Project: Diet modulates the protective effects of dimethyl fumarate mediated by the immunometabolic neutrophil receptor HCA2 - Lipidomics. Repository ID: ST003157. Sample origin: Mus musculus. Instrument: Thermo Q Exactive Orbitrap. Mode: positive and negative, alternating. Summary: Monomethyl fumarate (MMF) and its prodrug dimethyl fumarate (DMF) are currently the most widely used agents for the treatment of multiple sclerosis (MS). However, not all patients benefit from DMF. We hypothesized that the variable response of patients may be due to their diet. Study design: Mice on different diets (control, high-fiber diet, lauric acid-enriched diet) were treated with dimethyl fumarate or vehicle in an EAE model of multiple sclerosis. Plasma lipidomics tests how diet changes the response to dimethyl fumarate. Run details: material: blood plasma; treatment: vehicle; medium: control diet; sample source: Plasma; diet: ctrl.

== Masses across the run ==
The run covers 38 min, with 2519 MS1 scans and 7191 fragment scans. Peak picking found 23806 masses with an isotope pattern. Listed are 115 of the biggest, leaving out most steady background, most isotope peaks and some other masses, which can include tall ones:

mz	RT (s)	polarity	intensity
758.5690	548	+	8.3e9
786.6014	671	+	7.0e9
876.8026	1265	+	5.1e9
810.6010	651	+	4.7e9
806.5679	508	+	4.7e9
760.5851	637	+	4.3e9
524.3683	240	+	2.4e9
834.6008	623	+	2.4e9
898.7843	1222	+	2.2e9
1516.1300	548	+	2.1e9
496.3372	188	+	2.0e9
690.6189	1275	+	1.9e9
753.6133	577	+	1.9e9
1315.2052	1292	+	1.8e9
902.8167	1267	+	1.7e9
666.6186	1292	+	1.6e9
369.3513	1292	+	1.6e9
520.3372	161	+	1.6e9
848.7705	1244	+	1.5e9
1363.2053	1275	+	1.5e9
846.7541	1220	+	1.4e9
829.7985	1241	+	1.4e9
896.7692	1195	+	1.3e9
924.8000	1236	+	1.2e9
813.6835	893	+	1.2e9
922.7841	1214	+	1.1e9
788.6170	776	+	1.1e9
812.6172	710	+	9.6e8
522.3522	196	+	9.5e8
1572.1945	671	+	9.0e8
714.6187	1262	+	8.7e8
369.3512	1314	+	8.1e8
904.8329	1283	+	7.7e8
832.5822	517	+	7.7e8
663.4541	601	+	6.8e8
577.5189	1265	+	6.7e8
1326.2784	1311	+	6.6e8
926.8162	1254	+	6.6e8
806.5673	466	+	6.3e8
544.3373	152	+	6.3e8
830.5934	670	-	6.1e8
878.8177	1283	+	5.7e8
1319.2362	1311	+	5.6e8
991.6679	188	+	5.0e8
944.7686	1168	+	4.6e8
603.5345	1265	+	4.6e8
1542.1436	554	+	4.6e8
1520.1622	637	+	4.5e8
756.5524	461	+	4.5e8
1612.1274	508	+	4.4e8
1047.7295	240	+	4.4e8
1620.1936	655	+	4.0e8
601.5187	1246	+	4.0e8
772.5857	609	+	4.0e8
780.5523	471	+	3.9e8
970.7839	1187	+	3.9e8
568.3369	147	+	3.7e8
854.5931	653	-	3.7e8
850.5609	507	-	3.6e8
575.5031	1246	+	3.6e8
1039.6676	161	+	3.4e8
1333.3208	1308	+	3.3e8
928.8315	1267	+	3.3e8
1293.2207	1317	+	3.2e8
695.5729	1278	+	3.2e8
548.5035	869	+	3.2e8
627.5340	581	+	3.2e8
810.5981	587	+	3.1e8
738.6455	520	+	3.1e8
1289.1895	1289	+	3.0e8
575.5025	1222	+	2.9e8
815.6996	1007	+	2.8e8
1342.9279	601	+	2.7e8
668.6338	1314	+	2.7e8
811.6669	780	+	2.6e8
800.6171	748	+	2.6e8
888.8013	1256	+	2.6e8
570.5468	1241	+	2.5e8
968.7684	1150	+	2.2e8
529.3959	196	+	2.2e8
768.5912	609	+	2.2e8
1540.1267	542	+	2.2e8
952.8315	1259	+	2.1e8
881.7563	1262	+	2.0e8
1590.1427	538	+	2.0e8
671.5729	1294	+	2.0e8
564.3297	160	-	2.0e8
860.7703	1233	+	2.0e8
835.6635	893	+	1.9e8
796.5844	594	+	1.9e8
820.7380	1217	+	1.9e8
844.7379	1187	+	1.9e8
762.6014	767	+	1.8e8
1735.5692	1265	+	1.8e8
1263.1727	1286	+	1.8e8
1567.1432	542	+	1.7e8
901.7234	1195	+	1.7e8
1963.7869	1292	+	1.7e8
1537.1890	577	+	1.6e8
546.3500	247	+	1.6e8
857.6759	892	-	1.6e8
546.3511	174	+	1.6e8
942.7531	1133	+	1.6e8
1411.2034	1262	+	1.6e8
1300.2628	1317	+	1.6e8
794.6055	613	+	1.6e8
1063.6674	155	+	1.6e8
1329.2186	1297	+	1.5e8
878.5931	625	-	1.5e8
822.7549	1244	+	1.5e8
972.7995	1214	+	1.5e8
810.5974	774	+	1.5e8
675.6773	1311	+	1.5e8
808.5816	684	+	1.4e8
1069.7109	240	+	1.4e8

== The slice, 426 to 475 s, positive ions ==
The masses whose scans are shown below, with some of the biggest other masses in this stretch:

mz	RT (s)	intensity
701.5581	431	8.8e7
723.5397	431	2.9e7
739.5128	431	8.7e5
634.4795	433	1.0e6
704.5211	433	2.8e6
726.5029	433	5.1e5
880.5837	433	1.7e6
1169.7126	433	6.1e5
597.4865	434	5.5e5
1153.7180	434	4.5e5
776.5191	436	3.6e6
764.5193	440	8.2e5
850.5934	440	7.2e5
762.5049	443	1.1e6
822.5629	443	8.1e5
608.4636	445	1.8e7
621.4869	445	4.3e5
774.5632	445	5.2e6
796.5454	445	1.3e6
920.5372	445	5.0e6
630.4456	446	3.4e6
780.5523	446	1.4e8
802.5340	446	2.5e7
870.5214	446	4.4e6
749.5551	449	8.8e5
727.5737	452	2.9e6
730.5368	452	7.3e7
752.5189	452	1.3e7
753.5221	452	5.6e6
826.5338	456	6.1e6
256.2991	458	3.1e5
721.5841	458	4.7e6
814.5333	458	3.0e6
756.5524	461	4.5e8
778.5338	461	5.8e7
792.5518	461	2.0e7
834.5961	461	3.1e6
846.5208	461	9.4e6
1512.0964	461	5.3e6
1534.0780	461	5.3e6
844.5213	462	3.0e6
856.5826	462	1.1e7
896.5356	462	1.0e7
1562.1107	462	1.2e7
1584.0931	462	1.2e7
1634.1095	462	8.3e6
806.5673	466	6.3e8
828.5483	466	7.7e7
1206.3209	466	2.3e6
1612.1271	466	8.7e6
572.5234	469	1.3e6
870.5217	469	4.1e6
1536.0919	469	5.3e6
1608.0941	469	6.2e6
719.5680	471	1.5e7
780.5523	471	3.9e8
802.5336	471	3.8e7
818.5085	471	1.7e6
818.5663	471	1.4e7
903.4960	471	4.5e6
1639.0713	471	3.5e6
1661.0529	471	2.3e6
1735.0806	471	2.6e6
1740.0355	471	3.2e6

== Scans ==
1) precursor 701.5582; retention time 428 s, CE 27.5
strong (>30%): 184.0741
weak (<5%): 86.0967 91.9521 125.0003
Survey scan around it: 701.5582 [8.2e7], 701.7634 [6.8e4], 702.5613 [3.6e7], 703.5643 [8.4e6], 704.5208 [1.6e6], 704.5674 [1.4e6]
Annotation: Likely formula C39H77N2O6P ([M+H]+, ion C39H78N2O6P+). Likely class: Sphingolipids.
Peak assignments: 184.0741 C5H15NO4P+

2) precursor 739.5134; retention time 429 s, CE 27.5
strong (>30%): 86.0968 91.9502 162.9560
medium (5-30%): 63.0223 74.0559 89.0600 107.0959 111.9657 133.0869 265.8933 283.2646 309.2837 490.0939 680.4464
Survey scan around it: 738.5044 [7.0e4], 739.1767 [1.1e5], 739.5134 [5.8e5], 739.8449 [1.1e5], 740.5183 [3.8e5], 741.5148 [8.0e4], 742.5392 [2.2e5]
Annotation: Elutes with scan 1, and together they fit one molecule, C39H77N2O6P, as [M+H]+ there and [M+K]+ here. Likely the lipid SM 34:2;O2 (C39H77N2O6P, [M+K]+). Another ion of the same compound would help confirm this.
Peak assignments: 680.4464 C36H68KNO6P+; 283.2646 C18H35O2+; 162.9560 C2H5KO4P+; 86.0968 C5H12N+; 63.0223 C5H3+

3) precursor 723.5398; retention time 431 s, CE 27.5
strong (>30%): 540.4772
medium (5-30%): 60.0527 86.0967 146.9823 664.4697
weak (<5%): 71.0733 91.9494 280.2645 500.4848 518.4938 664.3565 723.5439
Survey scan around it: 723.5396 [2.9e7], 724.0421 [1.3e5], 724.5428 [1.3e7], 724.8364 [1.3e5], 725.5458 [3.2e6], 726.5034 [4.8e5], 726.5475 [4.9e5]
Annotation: Elutes with scan 2, and together they fit one molecule, C39H77N2O6P, as [M+K]+ there and [M+Na]+ here. [M+Na]+ of SM 34:2;O2, C39H77N2O6P.
Peak assignments: 723.5439 precursor; 664.4697 C36H68NNaO6P+; 146.9823 C2H5NaO4P+; 86.0967 C5H12N+

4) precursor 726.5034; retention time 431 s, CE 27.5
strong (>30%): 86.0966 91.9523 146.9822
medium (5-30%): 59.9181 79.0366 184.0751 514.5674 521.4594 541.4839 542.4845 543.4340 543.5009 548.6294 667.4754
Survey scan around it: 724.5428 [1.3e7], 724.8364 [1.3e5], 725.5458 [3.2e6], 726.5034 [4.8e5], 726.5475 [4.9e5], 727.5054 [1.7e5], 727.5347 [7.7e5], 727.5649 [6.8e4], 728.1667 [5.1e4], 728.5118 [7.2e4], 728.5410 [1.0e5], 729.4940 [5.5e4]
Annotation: Likely the lipid PC 30:1 (C38H74NO8P, [M+Na]+). The spectrum may be mixed.
Peak assignments: 667.4754 C38H68O7P+; 541.4839 C33H65O5+; 146.9822 C2H5NaO4P+; 86.0966 C5H12N+

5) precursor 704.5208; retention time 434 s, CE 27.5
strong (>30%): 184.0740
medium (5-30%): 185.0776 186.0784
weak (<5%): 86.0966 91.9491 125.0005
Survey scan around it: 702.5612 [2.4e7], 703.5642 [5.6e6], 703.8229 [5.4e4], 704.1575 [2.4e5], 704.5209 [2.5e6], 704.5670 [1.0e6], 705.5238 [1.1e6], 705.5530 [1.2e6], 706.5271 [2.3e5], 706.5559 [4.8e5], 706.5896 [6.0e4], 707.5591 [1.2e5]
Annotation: Elutes with scan 4, and the two masses fit one molecule, C38H74NO8P, as [M+Na]+ there and [M+H]+ here. Fragments are those of a phosphatidylcholine. Mass fits PC 30:1, C38H74NO8P, as [M+H]+.
Peak assignments: 184.0740 C5H15NO4P+

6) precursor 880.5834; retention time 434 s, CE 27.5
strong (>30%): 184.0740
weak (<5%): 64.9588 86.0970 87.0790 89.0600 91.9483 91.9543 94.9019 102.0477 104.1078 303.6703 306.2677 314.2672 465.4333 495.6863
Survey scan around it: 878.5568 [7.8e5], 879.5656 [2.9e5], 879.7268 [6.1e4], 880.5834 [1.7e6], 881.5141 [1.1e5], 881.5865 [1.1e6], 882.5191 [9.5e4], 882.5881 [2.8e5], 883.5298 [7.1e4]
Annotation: Level 3: PC 44:11 | C52H82NO8P | [M+H]+.
Peak assignments: 184.0740 C5H15NO4P+; 86.0970 C5H12N+

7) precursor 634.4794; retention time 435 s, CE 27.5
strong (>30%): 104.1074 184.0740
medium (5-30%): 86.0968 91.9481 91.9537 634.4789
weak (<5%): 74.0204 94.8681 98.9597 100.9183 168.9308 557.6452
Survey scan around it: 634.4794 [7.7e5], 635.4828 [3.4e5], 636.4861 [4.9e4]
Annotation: Likely formula C34H68NO7P ([M+H]+, ion C34H69NO7P+). Likely class: Glycerophospholipids.
Peak assignments: 634.4789 precursor; 184.0740 C5H15NO4P+; 104.1074 C5H14NO+; 86.0968 C5H12N+

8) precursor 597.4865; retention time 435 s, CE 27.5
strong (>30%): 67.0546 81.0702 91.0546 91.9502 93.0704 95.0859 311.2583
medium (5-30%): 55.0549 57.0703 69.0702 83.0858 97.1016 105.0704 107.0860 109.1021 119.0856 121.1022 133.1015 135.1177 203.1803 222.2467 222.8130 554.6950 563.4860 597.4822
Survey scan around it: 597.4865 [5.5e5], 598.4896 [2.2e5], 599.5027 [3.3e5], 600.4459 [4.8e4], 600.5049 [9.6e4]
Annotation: Low-mass fragments fit 135.1177 C10H15+, 133.1015 C10H13+, 121.1022 C9H13+, 119.0856 C9H11+, 109.1021 C8H13+, 107.0860 C8H11+, 105.0704 C8H9+, 97.1016 C7H13+, 95.0859 C7H11+, 93.0704 C7H9+, 91.0546 C7H7+, 83.0858 C6H11+, 81.0702 C6H9+, 69.0702 C5H9+, 67.0546 C5H7+, 57.0703 C4H9+, 55.0549 C4H7+. No formula scored well. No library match.

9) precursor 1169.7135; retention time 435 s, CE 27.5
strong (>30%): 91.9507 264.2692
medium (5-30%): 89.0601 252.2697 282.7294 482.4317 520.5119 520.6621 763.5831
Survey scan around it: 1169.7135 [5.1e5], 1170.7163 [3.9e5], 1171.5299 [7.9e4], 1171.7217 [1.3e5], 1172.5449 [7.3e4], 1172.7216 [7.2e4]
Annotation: [M+H]+ of C57H104N2O22; a weak lead is CCCCCCCCCCCCCC=CC(O)C(COC1OC(CO)C(OC2OC(CO)C(O)C(OC3(C(=O)O)CC(O)C(NC(=O)CO)C(C(O)C(O)CO)O3)C2O)C(O)C1O)NC(=O)CCCCCCCCCCCCCCC or something close to it.
Chance of each structure for C57H104N2O22 [M+H]+: CCCCCCCCCCCCCC=CC(O)C(COC1OC(CO)C(OC2OC(CO)C(O)C(OC3(C(=O)O)CC(O)C(NC(=O)CO)C(C(O)C(O)CO)O3)C2O)C(O)C1O)NC(=O)CCCCCCCCCCCCCCC 0.16; not listed 0.84
Peak assignments: 763.5831 C44H79N2O8+; 264.2692 C18H34N+; 252.2697 C17H34N+; 89.0601 C4H9O2+

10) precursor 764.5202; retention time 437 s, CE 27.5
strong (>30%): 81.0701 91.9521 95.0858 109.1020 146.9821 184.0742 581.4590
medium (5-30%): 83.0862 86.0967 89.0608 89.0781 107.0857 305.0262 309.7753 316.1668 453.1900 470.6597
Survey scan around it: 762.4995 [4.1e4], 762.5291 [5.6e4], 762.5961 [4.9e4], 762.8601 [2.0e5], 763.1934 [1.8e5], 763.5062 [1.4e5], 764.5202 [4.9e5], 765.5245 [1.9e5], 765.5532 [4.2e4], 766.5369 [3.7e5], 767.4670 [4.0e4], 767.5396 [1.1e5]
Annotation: Ion formula probably C43H75NO8P+. A better scan would help confirm this.
Peak assignments: 453.1900 C22H32NO7P+•; 316.1668 C15H27NO4P+; 184.0742 C5H15NO4P+; 109.1020 C8H13+; 107.0857 C8H11+; 95.0858 C7H11+; 86.0967 C5H12N+; 83.0862 C6H11+; 81.0701 C6H9+

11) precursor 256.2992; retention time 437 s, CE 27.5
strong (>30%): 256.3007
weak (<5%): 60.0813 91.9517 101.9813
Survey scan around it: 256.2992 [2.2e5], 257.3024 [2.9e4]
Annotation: Composition C17H38N+; not identified further.

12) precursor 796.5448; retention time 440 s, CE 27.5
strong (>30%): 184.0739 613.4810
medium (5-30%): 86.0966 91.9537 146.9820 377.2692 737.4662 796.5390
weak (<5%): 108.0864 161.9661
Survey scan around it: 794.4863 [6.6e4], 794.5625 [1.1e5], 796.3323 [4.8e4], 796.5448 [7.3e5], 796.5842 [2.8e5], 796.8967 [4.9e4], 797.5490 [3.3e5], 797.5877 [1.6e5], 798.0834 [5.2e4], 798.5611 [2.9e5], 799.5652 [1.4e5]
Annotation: Ion formula probably C42H80NNaO9P+. Another ion of the same compound would help confirm this.
Peak assignments: 146.9820 C2H5NaO4P+; 86.0966 C5H12N+

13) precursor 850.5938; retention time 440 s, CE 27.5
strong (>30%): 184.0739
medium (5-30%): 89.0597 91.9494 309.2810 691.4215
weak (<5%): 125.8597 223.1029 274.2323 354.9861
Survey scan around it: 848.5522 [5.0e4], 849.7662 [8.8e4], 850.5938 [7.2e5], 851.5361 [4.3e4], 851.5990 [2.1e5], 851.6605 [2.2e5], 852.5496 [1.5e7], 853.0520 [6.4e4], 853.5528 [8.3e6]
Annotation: Likely the lipid PC 40:6;O (C48H84NO9P, [M+H]+).
Peak assignments: 309.2810 C20H37O2+; 184.0739 C5H15NO4P+

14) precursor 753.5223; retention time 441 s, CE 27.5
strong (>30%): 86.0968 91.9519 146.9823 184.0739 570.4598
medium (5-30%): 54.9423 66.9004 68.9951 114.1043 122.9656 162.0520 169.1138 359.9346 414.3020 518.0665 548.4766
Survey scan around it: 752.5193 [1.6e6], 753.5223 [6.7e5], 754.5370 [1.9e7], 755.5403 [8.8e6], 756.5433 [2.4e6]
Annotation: Likely the lipid PC 32:2 (C40H76NO8P, [M+Na]+). What was isolated is the M+1 isotope of that ion.

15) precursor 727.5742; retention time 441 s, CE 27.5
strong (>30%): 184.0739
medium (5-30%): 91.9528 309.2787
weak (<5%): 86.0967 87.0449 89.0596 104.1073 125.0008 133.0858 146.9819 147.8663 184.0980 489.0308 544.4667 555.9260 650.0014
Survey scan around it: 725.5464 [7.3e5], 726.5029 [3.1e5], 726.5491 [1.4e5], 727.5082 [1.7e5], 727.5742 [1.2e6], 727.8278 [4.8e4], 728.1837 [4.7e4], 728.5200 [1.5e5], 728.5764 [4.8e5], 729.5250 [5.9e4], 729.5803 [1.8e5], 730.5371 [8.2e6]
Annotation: Likely formula C41H79N2O6P ([M+H]+, ion C41H80N2O6P+). Likely class: Sphingolipids.
Peak assignments: 309.2787 C20H37O2+; 184.0739 C5H15NO4P+; 86.0967 C5H12N+

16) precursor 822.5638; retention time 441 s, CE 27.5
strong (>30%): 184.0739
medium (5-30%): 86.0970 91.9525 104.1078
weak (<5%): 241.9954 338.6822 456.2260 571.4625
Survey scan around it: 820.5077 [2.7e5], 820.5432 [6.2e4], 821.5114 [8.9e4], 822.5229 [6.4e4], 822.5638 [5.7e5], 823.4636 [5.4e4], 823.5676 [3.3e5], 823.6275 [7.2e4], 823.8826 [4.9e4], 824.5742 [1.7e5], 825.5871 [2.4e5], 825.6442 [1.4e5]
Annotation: A weak lead: PC 38:6;O, C46H80NO9P, [M+H]+.
Peak assignments: 184.0739 C5H15NO4P+; 104.1078 C5H14NO+; 86.0970 C5H12N+

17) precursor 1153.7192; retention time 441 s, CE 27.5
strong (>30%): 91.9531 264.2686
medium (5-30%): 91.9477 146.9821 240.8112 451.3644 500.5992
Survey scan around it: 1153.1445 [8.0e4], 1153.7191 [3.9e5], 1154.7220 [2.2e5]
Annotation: Ion formula probably C57H105N2O21+. Some main peaks are unassigned, so the spectrum may be mixed.

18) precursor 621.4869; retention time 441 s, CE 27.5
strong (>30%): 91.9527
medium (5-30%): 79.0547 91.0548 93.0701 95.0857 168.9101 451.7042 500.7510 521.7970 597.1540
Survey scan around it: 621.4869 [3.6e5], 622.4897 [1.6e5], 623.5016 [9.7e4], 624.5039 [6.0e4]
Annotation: Ion formula probably C41H65O4+. Some main peaks are unassigned, so the spectrum may be mixed.

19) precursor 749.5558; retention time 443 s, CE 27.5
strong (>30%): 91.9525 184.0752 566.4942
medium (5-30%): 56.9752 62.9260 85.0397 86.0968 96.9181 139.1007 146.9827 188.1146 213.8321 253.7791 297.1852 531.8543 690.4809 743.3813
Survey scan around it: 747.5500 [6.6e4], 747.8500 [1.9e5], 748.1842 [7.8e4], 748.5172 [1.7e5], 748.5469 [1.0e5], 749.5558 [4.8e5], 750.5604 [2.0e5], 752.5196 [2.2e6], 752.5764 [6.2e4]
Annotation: Comes out with scan 15, and together they fit one molecule, C41H79N2O6P, as [M+H]+ there and [M+Na]+ here. [M+Na]+ of SM 36:3;O2, C41H79N2O6P.
Peak assignments: 690.4809 C38H70NNaO6P+; 146.9827 C2H5NaO4P+; 86.0968 C5H12N+; 85.0397 C3H5N2O+

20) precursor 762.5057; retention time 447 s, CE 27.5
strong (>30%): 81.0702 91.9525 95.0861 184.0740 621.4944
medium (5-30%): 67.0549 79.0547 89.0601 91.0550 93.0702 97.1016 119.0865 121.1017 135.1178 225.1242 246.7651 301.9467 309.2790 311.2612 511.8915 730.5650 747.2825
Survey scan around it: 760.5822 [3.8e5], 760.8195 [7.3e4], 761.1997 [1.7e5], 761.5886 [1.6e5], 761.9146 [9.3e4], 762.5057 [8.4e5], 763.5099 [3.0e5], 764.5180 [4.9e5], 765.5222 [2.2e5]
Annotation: Composition C43H73NO8P+; not identified further.
Peak assignments: 621.4944 C41H65O4+; 309.2790 C20H37O2+; 225.1242 C9H22O4P+; 184.0740 C5H15NO4P+; 135.1178 C10H15+; 121.1017 C9H13+; 119.0865 C9H11+; 97.1016 C7H13+; 95.0861 C7H11+; 93.0702 C7H9+; 91.0550 C7H7+; 81.0702 C6H9+; 79.0547 C6H7+; 67.0549 C5H7+

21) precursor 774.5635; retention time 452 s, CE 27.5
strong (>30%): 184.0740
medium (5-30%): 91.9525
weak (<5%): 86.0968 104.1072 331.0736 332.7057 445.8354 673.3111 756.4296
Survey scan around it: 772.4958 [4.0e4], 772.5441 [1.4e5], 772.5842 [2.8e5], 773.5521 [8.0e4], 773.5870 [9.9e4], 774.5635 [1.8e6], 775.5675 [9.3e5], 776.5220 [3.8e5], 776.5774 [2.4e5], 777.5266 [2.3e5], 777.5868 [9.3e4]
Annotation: Composition C42H81NO9P+; not identified further.
Peak assignments: 184.0740 C5H15NO4P+; 86.0968 C5H12N+

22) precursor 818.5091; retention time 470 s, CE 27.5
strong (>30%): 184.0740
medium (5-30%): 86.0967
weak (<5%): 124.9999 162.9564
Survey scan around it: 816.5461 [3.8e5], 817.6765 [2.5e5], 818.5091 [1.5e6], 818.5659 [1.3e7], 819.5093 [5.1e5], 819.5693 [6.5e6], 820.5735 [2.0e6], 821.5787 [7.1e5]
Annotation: [M+K]+ of PC 36:5, C44H78NO8P. Another ion of the same compound would help confirm this.
Peak assignments: 86.0967 C5H12N+

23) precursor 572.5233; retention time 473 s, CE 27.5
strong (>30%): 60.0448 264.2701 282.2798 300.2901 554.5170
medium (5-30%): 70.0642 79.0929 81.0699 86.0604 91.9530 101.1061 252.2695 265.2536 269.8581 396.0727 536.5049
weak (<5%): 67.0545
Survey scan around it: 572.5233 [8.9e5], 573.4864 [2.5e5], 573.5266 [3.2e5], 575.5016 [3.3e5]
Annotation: Composition C34H70NO5+; not identified further. Likely class: Sphingolipids.
Peak assignments: 554.5170 C34H68NO4+; 536.5049 C34H66NO3+; 300.2901 C18H38NO2+; 282.2798 C18H36NO+; 265.2536 C18H33O+; 264.2701 C18H34N+; 252.2695 C17H34N+; 86.0604 C4H8NO+; 81.0699 C6H9+; 70.0642 C4H8N+; 67.0545 C5H7+; 60.0448 C2H6NO+

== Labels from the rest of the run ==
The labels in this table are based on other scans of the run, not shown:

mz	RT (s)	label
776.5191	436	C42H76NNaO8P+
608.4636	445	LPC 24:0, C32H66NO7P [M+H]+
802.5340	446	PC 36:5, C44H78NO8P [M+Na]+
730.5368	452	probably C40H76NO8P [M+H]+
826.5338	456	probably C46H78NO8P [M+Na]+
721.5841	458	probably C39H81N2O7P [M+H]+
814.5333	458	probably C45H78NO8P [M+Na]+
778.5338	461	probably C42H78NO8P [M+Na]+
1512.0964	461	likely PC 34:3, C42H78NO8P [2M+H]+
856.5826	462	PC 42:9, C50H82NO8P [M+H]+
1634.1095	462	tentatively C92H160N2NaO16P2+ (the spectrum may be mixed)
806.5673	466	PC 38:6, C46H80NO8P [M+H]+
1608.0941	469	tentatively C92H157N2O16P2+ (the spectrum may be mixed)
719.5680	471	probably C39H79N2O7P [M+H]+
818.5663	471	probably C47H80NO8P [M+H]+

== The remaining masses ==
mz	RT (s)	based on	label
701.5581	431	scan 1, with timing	probably [M+H]+ of the molecule that gives 723.5397 (SM 34:2;O2)
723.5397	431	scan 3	SM 34:2;O2, C39H77N2O6P [M+Na]+
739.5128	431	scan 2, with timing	probably [M+K]+ of the molecule that gives 723.5397 (SM 34:2;O2)
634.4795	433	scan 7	probably C34H68NO7P [M+H]+
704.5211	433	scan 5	PC 30:1, C38H74NO8P [M+H]+
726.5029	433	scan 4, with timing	probably [M+Na]+ of the molecule that gives 704.5211 (PC 30:1)
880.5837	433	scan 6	PC 44:11, C52H82NO8P [M+H]+
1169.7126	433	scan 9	tentatively CCCCCCCCCCCCCC=CC(O)C(COC1OC(CO)C(OC2OC(CO)C(O)C(OC3(C(=O)O)CC(O)C(NC(=O)CO)C(C(O)C(O)CO)O3)C2O)C(O)C1O)NC(=O)CCCCCCCCCCCCCCC or an isomer, C57H104N2O22 [M+H]+
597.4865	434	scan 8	unknown
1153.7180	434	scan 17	tentatively C57H105N2O21+ (the spectrum may be mixed)
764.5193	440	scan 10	tentatively C43H75NO8P+
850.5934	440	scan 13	likely PC 40:6;O, C48H84NO9P [M+H]+
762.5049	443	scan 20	C43H73NO8P+
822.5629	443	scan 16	tentatively PC 38:6;O, C46H80NO9P [M+H]+
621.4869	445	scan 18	tentatively C41H65O4+ (the spectrum may be mixed)
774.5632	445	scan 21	C42H81NO9P+
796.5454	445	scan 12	tentatively C42H80NNaO9P+
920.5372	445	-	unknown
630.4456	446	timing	probably [M+Na]+ of the molecule that gives 608.4636 (LPC 24:0)
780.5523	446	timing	probably [M+H]+ of the molecule that gives 802.5340 (PC 36:5)
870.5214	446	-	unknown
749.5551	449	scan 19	SM 36:3;O2, C41H79N2O6P [M+Na]+
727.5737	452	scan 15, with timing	probably [M+H]+ of the molecule that gives 749.5551 (SM 36:3;O2)
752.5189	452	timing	probably [M+Na]+ of the molecule that gives 730.5368 (C40H76NO8P)
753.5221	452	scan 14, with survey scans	probably an isotope peak of 752.5189
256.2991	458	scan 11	probably C17H38N+
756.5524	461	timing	probably [M+H]+ of the molecule that gives 1512.0964 (likely PC 34:3)
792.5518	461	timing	probably [M+H]+ of the molecule that gives 814.5333 (C45H78NO8P)
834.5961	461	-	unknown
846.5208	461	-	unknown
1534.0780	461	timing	probably [2M+Na]+ of the molecule that gives 1512.0964 (likely PC 34:3)
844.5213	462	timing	probably [M+K]+ of the molecule that gives 806.5673 (PC 38:6)
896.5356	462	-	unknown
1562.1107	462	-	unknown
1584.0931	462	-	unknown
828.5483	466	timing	probably [M+Na]+ of the molecule that gives 806.5673 (PC 38:6)
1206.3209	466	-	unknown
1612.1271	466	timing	probably [2M+H]+ of the molecule that gives 806.5673 (PC 38:6)
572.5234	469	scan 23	C34H70NO5+
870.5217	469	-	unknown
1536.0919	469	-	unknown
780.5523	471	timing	probably [M+H]+ of the molecule that gives 818.5085 (likely PC 36:5)
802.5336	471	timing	probably [M+Na]+ of the molecule that gives 818.5085 (likely PC 36:5)
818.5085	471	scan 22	likely PC 36:5, C44H78NO8P [M+K]+
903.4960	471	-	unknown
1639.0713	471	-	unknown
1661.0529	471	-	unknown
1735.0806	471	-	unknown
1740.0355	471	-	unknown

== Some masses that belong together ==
- At 431 s, 3 masses probably come from one molecule, SM 34:2;O2 (C39H77N2O6P): 723.5397 [M+Na]+, 701.5581 [M+H]+ and 739.5128 [M+K]+.
- At 433 s, 2 masses probably come from one molecule, PC 30:1 (C38H74NO8P): 704.5211 [M+H]+ and 726.5029 [M+Na]+.
- At 445 s, 2 masses probably come from one molecule, LPC 24:0 (C32H66NO7P): 608.4636 [M+H]+ and 630.4456 [M+Na]+.
- At 446 s, 2 masses probably come from one molecule, PC 36:5 (C44H78NO8P): 802.5340 [M+Na]+ and 780.5523 [M+H]+.
- At 449 s, 2 masses probably come from one molecule, SM 36:3;O2 (C41H79N2O6P): 749.5551 [M+Na]+ and 727.5737 [M+H]+.
- At 452 s, 2 masses probably come from one molecule, C40H76NO8P: 730.5368 [M+H]+ and 752.5189 [M+Na]+.
- At 458 s, 2 masses probably come from one molecule, C45H78NO8P: 814.5333 [M+Na]+ and 792.5518 [M+H]+.
- At 461 s, 3 masses probably come from one molecule, likely PC 34:3 (C42H78NO8P): 1512.0964 [2M+H]+, 756.5524 [M+H]+ and 1534.0780 [2M+Na]+.
- At 466 s, 4 masses probably come from one molecule, PC 38:6 (C46H80NO8P): 806.5673 [M+H]+, 828.5483 [M+Na]+, 844.5213 [M+K]+ and 1612.1271 [2M+H]+.
- At 471 s, 3 masses probably come from one molecule, likely PC 36:5 (C44H78NO8P): 818.5085 [M+K]+, 780.5523 [M+H]+ and 802.5336 [M+Na]+.